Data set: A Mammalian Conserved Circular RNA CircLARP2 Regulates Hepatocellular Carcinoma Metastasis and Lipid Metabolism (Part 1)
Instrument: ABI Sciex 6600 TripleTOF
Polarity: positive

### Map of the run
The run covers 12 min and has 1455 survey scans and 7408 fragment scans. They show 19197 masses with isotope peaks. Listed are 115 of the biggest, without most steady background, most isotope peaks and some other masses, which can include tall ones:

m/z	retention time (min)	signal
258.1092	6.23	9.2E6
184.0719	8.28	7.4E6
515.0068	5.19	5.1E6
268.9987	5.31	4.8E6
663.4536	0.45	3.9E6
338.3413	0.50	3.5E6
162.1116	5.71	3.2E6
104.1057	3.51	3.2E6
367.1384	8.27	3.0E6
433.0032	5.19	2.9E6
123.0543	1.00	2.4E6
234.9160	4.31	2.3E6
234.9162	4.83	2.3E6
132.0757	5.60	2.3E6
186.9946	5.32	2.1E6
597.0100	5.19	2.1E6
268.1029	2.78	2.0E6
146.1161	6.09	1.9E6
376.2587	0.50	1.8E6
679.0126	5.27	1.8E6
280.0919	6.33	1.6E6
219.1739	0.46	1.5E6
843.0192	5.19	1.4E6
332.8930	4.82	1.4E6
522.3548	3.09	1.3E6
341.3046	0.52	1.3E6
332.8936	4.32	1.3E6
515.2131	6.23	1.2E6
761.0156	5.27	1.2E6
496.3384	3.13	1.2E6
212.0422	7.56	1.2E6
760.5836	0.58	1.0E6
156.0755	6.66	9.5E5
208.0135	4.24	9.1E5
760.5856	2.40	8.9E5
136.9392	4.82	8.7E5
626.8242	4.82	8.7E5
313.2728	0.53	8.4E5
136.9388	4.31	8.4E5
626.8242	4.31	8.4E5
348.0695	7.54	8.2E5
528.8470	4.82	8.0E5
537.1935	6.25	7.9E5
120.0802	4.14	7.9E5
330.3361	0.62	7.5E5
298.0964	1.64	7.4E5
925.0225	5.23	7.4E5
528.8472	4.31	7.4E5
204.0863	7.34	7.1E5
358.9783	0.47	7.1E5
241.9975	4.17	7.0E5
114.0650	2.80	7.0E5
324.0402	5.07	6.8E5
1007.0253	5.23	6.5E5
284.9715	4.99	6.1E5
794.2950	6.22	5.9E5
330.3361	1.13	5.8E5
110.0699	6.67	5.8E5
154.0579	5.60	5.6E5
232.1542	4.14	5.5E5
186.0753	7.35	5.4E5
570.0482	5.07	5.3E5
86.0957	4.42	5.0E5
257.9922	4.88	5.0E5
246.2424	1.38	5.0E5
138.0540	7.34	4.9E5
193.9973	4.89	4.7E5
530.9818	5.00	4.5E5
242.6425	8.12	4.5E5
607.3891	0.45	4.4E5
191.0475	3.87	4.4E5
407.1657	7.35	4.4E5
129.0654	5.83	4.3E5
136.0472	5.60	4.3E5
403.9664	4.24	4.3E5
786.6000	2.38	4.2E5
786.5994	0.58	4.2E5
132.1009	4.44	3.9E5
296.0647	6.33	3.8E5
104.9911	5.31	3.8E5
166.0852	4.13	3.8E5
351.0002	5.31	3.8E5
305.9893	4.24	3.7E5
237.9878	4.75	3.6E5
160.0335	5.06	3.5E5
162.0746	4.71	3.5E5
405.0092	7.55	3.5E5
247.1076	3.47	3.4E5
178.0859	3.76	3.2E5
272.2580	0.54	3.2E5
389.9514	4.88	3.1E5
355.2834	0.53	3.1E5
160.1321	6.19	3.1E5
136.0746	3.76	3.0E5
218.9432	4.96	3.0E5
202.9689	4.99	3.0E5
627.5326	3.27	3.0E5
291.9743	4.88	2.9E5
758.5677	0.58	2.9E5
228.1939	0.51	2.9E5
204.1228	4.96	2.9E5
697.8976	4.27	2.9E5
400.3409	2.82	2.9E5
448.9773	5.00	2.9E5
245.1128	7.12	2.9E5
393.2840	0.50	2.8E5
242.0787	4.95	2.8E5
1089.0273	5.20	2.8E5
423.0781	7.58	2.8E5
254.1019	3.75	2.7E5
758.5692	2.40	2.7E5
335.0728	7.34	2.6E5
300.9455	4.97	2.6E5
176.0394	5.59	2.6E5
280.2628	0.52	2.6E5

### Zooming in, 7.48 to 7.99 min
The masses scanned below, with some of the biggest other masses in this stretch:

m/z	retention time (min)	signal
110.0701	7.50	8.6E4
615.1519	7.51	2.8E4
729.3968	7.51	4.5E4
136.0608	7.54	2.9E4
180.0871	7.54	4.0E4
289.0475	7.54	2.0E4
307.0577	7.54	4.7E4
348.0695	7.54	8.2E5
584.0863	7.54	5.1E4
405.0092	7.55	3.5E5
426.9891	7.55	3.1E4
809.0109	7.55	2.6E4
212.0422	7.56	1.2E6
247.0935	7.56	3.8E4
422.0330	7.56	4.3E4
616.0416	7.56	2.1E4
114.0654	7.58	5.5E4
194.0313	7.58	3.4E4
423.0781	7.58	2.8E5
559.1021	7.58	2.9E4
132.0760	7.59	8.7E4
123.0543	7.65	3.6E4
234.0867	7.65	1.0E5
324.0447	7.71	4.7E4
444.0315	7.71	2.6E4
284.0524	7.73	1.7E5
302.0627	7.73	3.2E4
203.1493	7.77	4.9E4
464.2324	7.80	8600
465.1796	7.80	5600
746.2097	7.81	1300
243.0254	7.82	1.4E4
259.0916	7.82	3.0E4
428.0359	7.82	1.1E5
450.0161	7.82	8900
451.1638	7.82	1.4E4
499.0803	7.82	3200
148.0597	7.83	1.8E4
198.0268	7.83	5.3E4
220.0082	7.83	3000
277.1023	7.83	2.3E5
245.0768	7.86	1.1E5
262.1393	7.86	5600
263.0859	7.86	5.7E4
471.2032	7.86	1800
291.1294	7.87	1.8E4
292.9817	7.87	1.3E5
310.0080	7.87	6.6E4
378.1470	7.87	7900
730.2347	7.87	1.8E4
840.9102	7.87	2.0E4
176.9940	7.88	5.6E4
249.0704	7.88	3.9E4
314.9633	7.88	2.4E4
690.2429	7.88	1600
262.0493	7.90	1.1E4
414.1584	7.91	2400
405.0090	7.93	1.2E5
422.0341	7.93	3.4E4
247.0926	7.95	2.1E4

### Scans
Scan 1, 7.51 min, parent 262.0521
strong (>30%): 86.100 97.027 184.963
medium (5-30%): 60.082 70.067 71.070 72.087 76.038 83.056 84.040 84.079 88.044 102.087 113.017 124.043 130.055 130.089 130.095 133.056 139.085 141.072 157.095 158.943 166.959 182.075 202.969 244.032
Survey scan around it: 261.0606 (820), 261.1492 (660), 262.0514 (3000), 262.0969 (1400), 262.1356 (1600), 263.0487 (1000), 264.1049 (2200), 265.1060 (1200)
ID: Fragments with one fitting formula: 76.038 C2H6NO2+, 60.082 C3H10N+.

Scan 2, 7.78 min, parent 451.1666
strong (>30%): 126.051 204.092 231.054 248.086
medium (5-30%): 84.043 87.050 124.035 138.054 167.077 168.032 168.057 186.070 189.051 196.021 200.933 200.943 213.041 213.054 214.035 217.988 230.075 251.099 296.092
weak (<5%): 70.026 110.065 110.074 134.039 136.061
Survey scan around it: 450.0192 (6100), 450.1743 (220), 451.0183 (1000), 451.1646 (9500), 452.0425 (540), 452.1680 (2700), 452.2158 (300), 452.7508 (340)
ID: Best ion formula, uncertain: C16H27N4O11+. Confidence 0.58.
Fragment ions: 138.054 C7H8NO2+ | 189.051 C6H9N2O5+ | 213.054 C13H9O3+ | 214.035 C8H8NO6+ | 248.086 C8H14N3O6+ | 251.099 C7H15N4O6+
Structure candidates for C16H26N4O11 [M+H]+, most likely first: CC(=O)NC1C(NC(=O)CC(N)C(=O)NC(CC(=O)O)C(=O)O)OC(CO)C(O)C1O (in silico), p=0.11 | other, p=0.89

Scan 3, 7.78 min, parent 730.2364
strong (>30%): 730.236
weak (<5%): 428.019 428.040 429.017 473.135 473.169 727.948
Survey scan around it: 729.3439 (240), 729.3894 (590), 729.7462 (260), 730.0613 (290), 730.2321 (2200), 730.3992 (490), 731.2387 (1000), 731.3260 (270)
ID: Best ion formula, uncertain: C26H45NNaO21+. This scan alone may not settle the call. Confidence 0.70. The spectrum may be mixed.
Fragment ions: 429.017 C12H13O17+ | 473.135 C13H29O18+ | 730.236 C26H45NNaO21+ (precursor)
Structure candidates for C26H45NO21 [M+Na]+, most likely first: CC(=O)NC1C(OC2C(CO)OC(OC3C(CO)OC(OC4C(CO)OC(O)C(O)C4O)C(O)C3O)C(O)C2O)OC(CO)C(O)C1O, p=0.05 | CC(=O)NC1C(OC2C(OCC3OC(O)C(O)C(OC4OC(CO)C(O)C(O)C4O)C3O)OC(CO)C(O)C2O)OC(CO)C(O)C1O, p=0.04 | Man3GlcNAc, CC(=O)NC1C(O)OC(CO)C(OC2OC(COC3OC(CO)C(O)C(O)C3O)C(O)C(OC3OC(CO)C(O)C(O)C3O)C2O)C1O, p=0.03 | beta-GalpNAc-(1->3)-Galp-(1->4)-Galp-(1->4)-Glcp, CC(=O)NC1C(OC2C(O)C(CO)OC(OC3C(CO)OC(OC4C(CO)OC(O)C(O)C4O)C(O)C3O)C2O)OC(CO)C(O)C1O, p=0.03 | other, p=0.85

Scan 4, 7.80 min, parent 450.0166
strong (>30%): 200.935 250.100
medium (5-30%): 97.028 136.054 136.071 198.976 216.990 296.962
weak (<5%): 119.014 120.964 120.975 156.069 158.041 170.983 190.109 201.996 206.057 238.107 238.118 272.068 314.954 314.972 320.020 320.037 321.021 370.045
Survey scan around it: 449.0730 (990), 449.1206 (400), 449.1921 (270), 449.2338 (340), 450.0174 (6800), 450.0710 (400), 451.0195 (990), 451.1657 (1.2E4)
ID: Likely Adenosine 5'-diphosphate, Nc1ncnc2c1ncn2C1OC(COP(=O)(O)OP(=O)(O)O)C(O)C1O or a close isomer (C10H15N5O10P2, [M+Na]+). This scan alone may not settle the call. Confidence 0.85.
Fragment ions: 97.028 C5H5O2+ | 136.071 C3H10N3O3+ | 190.109 C9H12N5+
Structure candidates for C10H15N5O10P2 [M+Na]+, most likely first: Adenosine 5'-diphosphate, Nc1ncnc2c1ncn2C1OC(COP(=O)(O)OP(=O)(O)O)C(O)C1O, p=0.41 | other, p=0.59

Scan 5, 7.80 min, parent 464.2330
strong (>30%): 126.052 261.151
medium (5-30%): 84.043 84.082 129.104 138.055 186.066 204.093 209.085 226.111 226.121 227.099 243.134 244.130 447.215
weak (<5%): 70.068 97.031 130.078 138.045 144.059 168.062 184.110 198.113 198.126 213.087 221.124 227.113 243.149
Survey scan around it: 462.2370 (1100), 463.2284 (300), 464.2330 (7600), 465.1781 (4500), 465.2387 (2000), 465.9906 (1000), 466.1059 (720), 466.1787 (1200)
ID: Losses from the precursor: C8H13NO5 to 261.151. Fragments with one fitting formula: 84.082 C5H10N+.

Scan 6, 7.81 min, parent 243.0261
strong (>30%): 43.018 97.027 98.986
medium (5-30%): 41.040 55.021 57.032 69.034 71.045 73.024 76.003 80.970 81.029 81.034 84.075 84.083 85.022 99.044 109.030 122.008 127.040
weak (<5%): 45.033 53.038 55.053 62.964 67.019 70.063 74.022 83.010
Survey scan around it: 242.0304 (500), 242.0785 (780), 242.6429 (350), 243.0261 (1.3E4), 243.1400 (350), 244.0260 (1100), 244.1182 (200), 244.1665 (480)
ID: The ion is C6H12O8P+. Confidence 1.00.
Fragment ions: 41.040 C3H5+ | 43.018 C2H3O+ | 57.032 C3H5O+ | 69.034 C4H5O+ | 81.034 C5H5O+ | 97.027 C5H5O2+ | 99.044 C5H7O2+ | 127.040 C6H7O3+
Structure candidates, most likely first: fructose 1-phosphate, O=C(COP(=O)(O)O)C(O)C(O)C(O)CO as [M+H-H2O]+, p=0.15 | O=C1COP(=O)(O)OCC(O)C(O)C1O as [M+H]+, p=0.09 | other, p=0.76

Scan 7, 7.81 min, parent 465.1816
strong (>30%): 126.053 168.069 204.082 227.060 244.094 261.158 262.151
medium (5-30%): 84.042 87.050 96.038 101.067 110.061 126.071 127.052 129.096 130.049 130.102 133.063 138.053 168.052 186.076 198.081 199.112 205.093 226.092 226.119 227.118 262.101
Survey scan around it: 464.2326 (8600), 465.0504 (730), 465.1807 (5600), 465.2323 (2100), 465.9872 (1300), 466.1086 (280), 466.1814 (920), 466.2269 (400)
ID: Best ion formula, uncertain: C17H29N4O11+. This scan alone may not settle the call. Confidence 0.74.
Fragment ions: 110.061 C6H8NO+ | 130.049 C5H8NO3+ | 186.076 C8H12NO4+ | 199.112 C14H15O+ | 205.093 C6H13N4O4+ | 226.092 C7H16NO7+ | 226.119 C10H16N3O3+ | 227.118 C14H15N2O+ | 261.158 C15H21N2O2+ | 262.101 C9H16N3O6+

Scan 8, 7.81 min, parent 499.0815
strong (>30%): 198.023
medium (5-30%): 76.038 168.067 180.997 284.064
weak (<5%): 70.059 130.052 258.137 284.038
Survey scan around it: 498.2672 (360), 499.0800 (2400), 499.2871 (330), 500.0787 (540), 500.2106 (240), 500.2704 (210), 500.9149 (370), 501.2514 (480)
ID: Candidate ion formulas, none certain: C19H19N2O14+, score 0.13. Fragments with one fitting formula: 76.038 C2H6NO2+.

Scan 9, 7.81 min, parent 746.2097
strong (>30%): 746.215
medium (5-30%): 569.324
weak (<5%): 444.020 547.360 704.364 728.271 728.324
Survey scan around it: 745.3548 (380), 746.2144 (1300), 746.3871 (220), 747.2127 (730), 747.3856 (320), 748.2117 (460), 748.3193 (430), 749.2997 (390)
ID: Best ion formula, uncertain: C26H45KNO21+. This ion alone may not settle the call. The spectrum may be mixed.

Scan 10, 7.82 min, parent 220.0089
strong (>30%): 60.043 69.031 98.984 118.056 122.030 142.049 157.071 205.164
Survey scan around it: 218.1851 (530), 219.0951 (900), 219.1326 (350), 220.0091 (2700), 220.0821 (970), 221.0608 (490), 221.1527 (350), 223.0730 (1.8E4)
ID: Best ion formula, uncertain: C3H8N3NaO5P+. Some main peaks are unassigned, so the spectrum may be mixed.

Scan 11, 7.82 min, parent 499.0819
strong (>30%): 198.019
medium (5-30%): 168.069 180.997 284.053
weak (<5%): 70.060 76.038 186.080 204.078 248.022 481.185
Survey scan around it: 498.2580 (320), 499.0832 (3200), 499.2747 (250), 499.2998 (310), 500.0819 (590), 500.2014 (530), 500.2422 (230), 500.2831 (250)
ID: Candidate ion formulas, none certain: C19H19N2O14+, score 0.11.

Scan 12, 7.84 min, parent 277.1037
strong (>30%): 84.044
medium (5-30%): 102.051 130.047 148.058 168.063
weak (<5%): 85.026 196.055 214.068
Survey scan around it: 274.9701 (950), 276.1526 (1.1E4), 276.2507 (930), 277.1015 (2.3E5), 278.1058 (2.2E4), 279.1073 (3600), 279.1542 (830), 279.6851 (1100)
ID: Fragments with one fitting formula: 84.044 C4H6NO+.

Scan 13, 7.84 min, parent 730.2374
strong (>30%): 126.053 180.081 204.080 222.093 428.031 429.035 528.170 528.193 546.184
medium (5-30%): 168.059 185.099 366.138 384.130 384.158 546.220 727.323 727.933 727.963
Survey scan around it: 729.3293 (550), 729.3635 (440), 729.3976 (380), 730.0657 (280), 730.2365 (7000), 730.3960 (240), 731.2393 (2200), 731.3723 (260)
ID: Likely formula C26H45NO21 ([M+Na]+, ion C26H45NNaO21+). Confidence 0.71.
Fragment ions: 126.053 C4H9NNaO2+ | 180.081 C13H10N+ | 204.080 C15H10N+ | 222.093 C15H12NO+ | 384.130 C17H22NO9+ | 528.170 C23H30NO13+ | 546.220 C24H36NO13+
Structure candidates for C26H45NO21 [M+Na]+, most likely first: CC(=O)NC1C(OC2C(CO)OC(OC3C(CO)OC(OC4C(CO)OC(O)C(O)C4O)C(O)C3O)C(O)C2O)OC(CO)C(O)C1O, p=0.08 | CC(=O)NC1C(OC2C(OCC3OC(O)C(O)C(OC4OC(CO)C(O)C(O)C4O)C3O)OC(CO)C(O)C2O)OC(CO)C(O)C1O, p=0.06 | Man3GlcNAc, CC(=O)NC1C(O)OC(CO)C(OC2OC(COC3OC(CO)C(O)C(O)C3O)C(O)C(OC3OC(CO)C(O)C(O)C3O)C2O)C1O, p=0.05 | beta-GalpNAc-(1->3)-Galp-(1->4)-Galp-(1->4)-Glcp, CC(=O)NC1C(OC2C(O)C(CO)OC(OC3C(CO)OC(OC4C(CO)OC(O)C(O)C4O)C(O)C3O)C2O)OC(CO)C(O)C1O, p=0.05 | CC(=O)NC1C(OC2C(CO)OC(OCC3OC(OC4C(O)C(O)OC(CO)C4O)C(O)C(O)C3O)C(O)C2O)OC(CO)C(O)C1O, p=0.04 | other, p=0.72

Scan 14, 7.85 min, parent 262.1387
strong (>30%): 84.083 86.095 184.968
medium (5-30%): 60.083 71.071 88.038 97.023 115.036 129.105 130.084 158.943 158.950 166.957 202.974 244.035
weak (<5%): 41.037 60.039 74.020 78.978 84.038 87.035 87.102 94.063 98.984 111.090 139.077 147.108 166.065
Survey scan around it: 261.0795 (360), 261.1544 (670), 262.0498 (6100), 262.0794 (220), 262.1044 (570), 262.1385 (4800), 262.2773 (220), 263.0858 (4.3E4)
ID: Best ion formula, uncertain: C10H20N3O5+. This spectrum alone may not be enough to confirm it. Some main peaks are unassigned, so the spectrum may be mixed. The spectrum may be mixed.

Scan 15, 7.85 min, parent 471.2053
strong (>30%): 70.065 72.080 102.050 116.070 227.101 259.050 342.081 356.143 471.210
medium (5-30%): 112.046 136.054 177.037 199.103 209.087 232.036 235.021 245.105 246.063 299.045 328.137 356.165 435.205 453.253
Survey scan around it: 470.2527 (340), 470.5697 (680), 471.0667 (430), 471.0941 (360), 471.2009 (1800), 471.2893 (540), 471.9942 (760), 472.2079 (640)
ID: Fragments with one fitting formula: 116.070 C5H10NO2+, 72.080 C4H10N+, 70.065 C4H8N+. The spectrum may be mixed.

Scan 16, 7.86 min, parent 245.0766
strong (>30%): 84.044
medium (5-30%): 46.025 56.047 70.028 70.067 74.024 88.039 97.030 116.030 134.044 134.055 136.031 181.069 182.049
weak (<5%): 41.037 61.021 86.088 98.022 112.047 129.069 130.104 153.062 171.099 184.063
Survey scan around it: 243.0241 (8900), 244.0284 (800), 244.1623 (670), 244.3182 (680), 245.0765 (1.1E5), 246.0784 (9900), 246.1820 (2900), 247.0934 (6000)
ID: Tentatively PyroGlu-Asp, O=C(O)CC(NC(=O)C1CCC(=O)N1)C(=O)O or a related isomer (C9H12N2O6, [M+H]+). Confidence 0.50.
Fragment ions: 70.028 C3H4NO+ | 74.024 C2H4NO2+ | 84.044 C4H6NO+ | 88.039 C3H6NO2+ | 134.044 C4H8NO4+
Structure candidates for C9H12N2O6 [M+H]+, most likely first: PyroGlu-Asp, O=C(O)CC(NC(=O)C1CCC(=O)N1)C(=O)O, p=0.40 | other, p=0.60

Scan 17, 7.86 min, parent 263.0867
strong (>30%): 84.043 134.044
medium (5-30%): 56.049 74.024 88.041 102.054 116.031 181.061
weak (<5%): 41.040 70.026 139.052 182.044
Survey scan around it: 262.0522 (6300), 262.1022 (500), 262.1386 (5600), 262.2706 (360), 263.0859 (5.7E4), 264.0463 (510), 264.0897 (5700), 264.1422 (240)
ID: The ion is C9H15N2O7+. Confidence 1.00.
Fragment ions: 56.049 C3H6N+ | 74.024 C2H4NO2+ | 84.043 C4H6NO+ | 88.041 C3H6NO2+ | 102.054 C4H8NO2+ | 134.044 C4H8NO4+ | 181.061 C8H9N2O3+

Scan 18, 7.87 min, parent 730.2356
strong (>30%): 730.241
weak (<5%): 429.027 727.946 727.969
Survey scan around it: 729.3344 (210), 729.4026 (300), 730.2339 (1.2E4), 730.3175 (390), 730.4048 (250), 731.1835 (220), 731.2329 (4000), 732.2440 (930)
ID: Best ion formula, uncertain: C26H45NNaO21+. This scan alone may not settle the call.

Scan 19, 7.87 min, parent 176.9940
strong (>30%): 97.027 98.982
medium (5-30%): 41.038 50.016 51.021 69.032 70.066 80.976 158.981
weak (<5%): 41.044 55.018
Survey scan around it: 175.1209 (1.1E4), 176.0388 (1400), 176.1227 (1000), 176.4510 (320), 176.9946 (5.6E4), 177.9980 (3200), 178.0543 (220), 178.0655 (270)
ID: Losses from the precursor: HPO3 to 97.027. Fragments with one fitting formula: 41.038 C3H5+.

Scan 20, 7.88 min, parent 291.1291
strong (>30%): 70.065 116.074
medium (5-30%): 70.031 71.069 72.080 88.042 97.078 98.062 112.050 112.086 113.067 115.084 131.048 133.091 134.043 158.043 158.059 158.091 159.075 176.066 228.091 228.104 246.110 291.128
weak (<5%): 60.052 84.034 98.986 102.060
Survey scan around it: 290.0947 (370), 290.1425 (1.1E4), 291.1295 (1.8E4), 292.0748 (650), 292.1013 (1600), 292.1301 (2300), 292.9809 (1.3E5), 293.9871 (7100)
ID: Best structure, with high confidence: Argininosuccinic acid, N=C(NCCCC(N)C(=O)O)NC(CC(=O)O)C(=O)O (C10H18N4O6, [M+H]+). Confidence 0.96.
Fragment ions: 70.065 C4H8N+ | 72.080 C4H10N+ | 112.050 C4H6N3O+ | 112.086 C5H10N3+ | 158.091 C6H12N3O2+ (piece *C(=N)NCCCC(N)C(=O)O) | 159.075 C6H11N2O3+ | 176.066 C5H10N3O4+ (piece *NC(=N)NC(CC(=O)O)C(=O)O) | 246.110 C9H16N3O5+ (CH3NO lost) | 291.128 C10H19N4O6+ (precursor)
Structure candidates for C10H18N4O6 [M+H]+, most likely first: Argininosuccinic acid, N=C(NCCCC(N)C(=O)O)NC(CC(=O)O)C(=O)O, p=0.96 | other, p=0.04

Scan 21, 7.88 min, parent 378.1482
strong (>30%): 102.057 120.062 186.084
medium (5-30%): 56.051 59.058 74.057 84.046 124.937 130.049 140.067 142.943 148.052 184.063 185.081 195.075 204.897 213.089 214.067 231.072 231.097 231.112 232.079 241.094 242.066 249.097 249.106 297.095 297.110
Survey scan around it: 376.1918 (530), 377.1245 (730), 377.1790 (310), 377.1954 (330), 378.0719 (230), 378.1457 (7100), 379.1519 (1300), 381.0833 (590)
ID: Best ion formula, uncertain: C14H24N3O9+.

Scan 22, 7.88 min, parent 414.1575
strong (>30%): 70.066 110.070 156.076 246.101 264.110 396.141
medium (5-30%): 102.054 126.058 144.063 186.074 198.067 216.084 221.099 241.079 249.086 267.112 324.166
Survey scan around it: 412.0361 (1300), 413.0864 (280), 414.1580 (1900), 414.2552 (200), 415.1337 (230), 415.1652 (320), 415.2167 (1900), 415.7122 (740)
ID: Fragments with one fitting formula: 102.054 C4H8NO2+, 70.066 C4H8N+.

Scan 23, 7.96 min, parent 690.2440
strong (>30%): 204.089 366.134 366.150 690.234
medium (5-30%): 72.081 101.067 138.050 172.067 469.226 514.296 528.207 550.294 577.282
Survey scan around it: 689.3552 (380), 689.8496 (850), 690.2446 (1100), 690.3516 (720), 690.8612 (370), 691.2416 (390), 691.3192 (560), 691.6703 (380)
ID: Best ion formula, uncertain: C26H44NO20+. This scan alone may not settle the call. The spectrum may be mixed.

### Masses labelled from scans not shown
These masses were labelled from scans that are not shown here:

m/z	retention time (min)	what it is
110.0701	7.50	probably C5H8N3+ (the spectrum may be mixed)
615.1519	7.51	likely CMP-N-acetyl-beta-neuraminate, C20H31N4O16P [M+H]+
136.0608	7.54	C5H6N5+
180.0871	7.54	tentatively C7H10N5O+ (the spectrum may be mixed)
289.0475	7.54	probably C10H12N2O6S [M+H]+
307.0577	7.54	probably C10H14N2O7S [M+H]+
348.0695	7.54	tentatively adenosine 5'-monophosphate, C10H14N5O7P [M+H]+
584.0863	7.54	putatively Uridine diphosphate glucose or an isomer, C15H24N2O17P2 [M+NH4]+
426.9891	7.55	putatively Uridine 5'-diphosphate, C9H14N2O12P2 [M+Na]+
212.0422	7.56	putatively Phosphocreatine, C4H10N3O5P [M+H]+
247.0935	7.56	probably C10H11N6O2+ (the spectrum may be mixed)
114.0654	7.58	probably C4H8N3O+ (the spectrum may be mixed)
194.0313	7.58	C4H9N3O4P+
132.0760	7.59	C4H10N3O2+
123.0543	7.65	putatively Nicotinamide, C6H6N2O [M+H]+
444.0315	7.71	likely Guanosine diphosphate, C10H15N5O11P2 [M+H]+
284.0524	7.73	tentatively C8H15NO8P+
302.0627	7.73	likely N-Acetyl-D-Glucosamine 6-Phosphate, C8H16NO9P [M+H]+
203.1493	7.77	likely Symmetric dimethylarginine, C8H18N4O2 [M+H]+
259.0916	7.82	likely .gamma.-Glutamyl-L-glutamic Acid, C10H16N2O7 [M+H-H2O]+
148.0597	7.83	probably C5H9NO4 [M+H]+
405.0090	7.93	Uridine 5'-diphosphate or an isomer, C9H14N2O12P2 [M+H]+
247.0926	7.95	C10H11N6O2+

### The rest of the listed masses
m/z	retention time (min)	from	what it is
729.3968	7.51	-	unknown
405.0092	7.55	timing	probably [M+H]+ of the molecule that gives 426.9891 (putatively Uridine 5'-diphosphate)
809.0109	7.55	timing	probably [2M+H]+ of the molecule that gives 426.9891 (putatively Uridine 5'-diphosphate)
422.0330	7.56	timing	probably [M+NH4]+ of the molecule that gives 426.9891 (putatively Uridine 5'-diphosphate)
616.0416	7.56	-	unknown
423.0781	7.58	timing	probably [2M+H]+ of the molecule that gives 212.0422 (putatively Phosphocreatine)
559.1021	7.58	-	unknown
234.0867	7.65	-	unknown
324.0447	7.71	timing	probably [M+Na]+ of the molecule that gives 302.0627 (likely N-Acetyl-D-Glucosamine 6-Phosphate)
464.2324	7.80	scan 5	unknown
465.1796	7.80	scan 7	tentatively C17H29N4O11+
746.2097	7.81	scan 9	tentatively C26H45KNO21+ (the spectrum may be mixed)
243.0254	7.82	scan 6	C6H12O8P+
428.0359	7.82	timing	probably [M+H]+ of the molecule that gives 450.0161 (likely Adenosine 5'-diphosphate or an isomer)
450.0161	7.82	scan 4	likely Adenosine 5'-diphosphate or an isomer, C10H15N5O10P2 [M+Na]+
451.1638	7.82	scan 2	tentatively C16H27N4O11+
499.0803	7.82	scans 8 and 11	unknown
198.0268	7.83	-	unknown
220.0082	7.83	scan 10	tentatively C3H8N3NaO5P+ (the spectrum may be mixed)
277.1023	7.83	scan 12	unknown
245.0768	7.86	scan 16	tentatively PyroGlu-Asp or an isomer, C9H12N2O6 [M+H]+
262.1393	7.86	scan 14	tentatively C10H20N3O5+ (the spectrum may be mixed)
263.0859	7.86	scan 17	C9H15N2O7+
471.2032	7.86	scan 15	unknown
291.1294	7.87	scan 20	Argininosuccinic acid, C10H18N4O6 [M+H]+
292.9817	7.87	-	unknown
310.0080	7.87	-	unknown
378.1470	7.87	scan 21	tentatively C14H24N3O9+
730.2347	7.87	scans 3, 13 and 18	probably C26H45NO21 [M+Na]+
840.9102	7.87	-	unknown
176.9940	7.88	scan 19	unknown
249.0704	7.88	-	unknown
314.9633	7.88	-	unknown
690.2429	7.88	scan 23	tentatively C26H44NO20+ (the spectrum may be mixed)
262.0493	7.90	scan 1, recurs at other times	unknown (perhaps background, or a peak's tail)
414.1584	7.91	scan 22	unknown
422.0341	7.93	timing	probably [M+NH4]+ of the molecule that gives 405.0090 (Uridine 5'-diphosphate or an isomer)

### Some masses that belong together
- At 7.55 min, 4 masses probably come from one molecule, putatively Uridine 5'-diphosphate (C9H14N2O12P2): 426.9891 [M+Na]+, 405.0092 [M+H]+, 422.0330 [M+NH4]+ and 809.0109 [2M+H]+.
- At 7.56 min, 2 masses probably come from one molecule, putatively Phosphocreatine (C4H10N3O5P): 212.0422 [M+H]+ and 423.0781 [2M+H]+.
- At 7.73 min, 2 masses probably come from one molecule, likely N-Acetyl-D-Glucosamine 6-Phosphate (C8H16NO9P): 302.0627 [M+H]+ and 324.0447 [M+Na]+.
- At 7.82 min, 2 masses probably come from one molecule, likely Adenosine 5'-diphosphate or an isomer (C10H15N5O10P2): 450.0161 [M+Na]+ and 428.0359 [M+H]+.
- At 7.93 min, 2 masses probably come from one molecule, Uridine 5'-diphosphate or an isomer (C9H14N2O12P2): 405.0090 [M+H]+ and 422.0341 [M+NH4]+.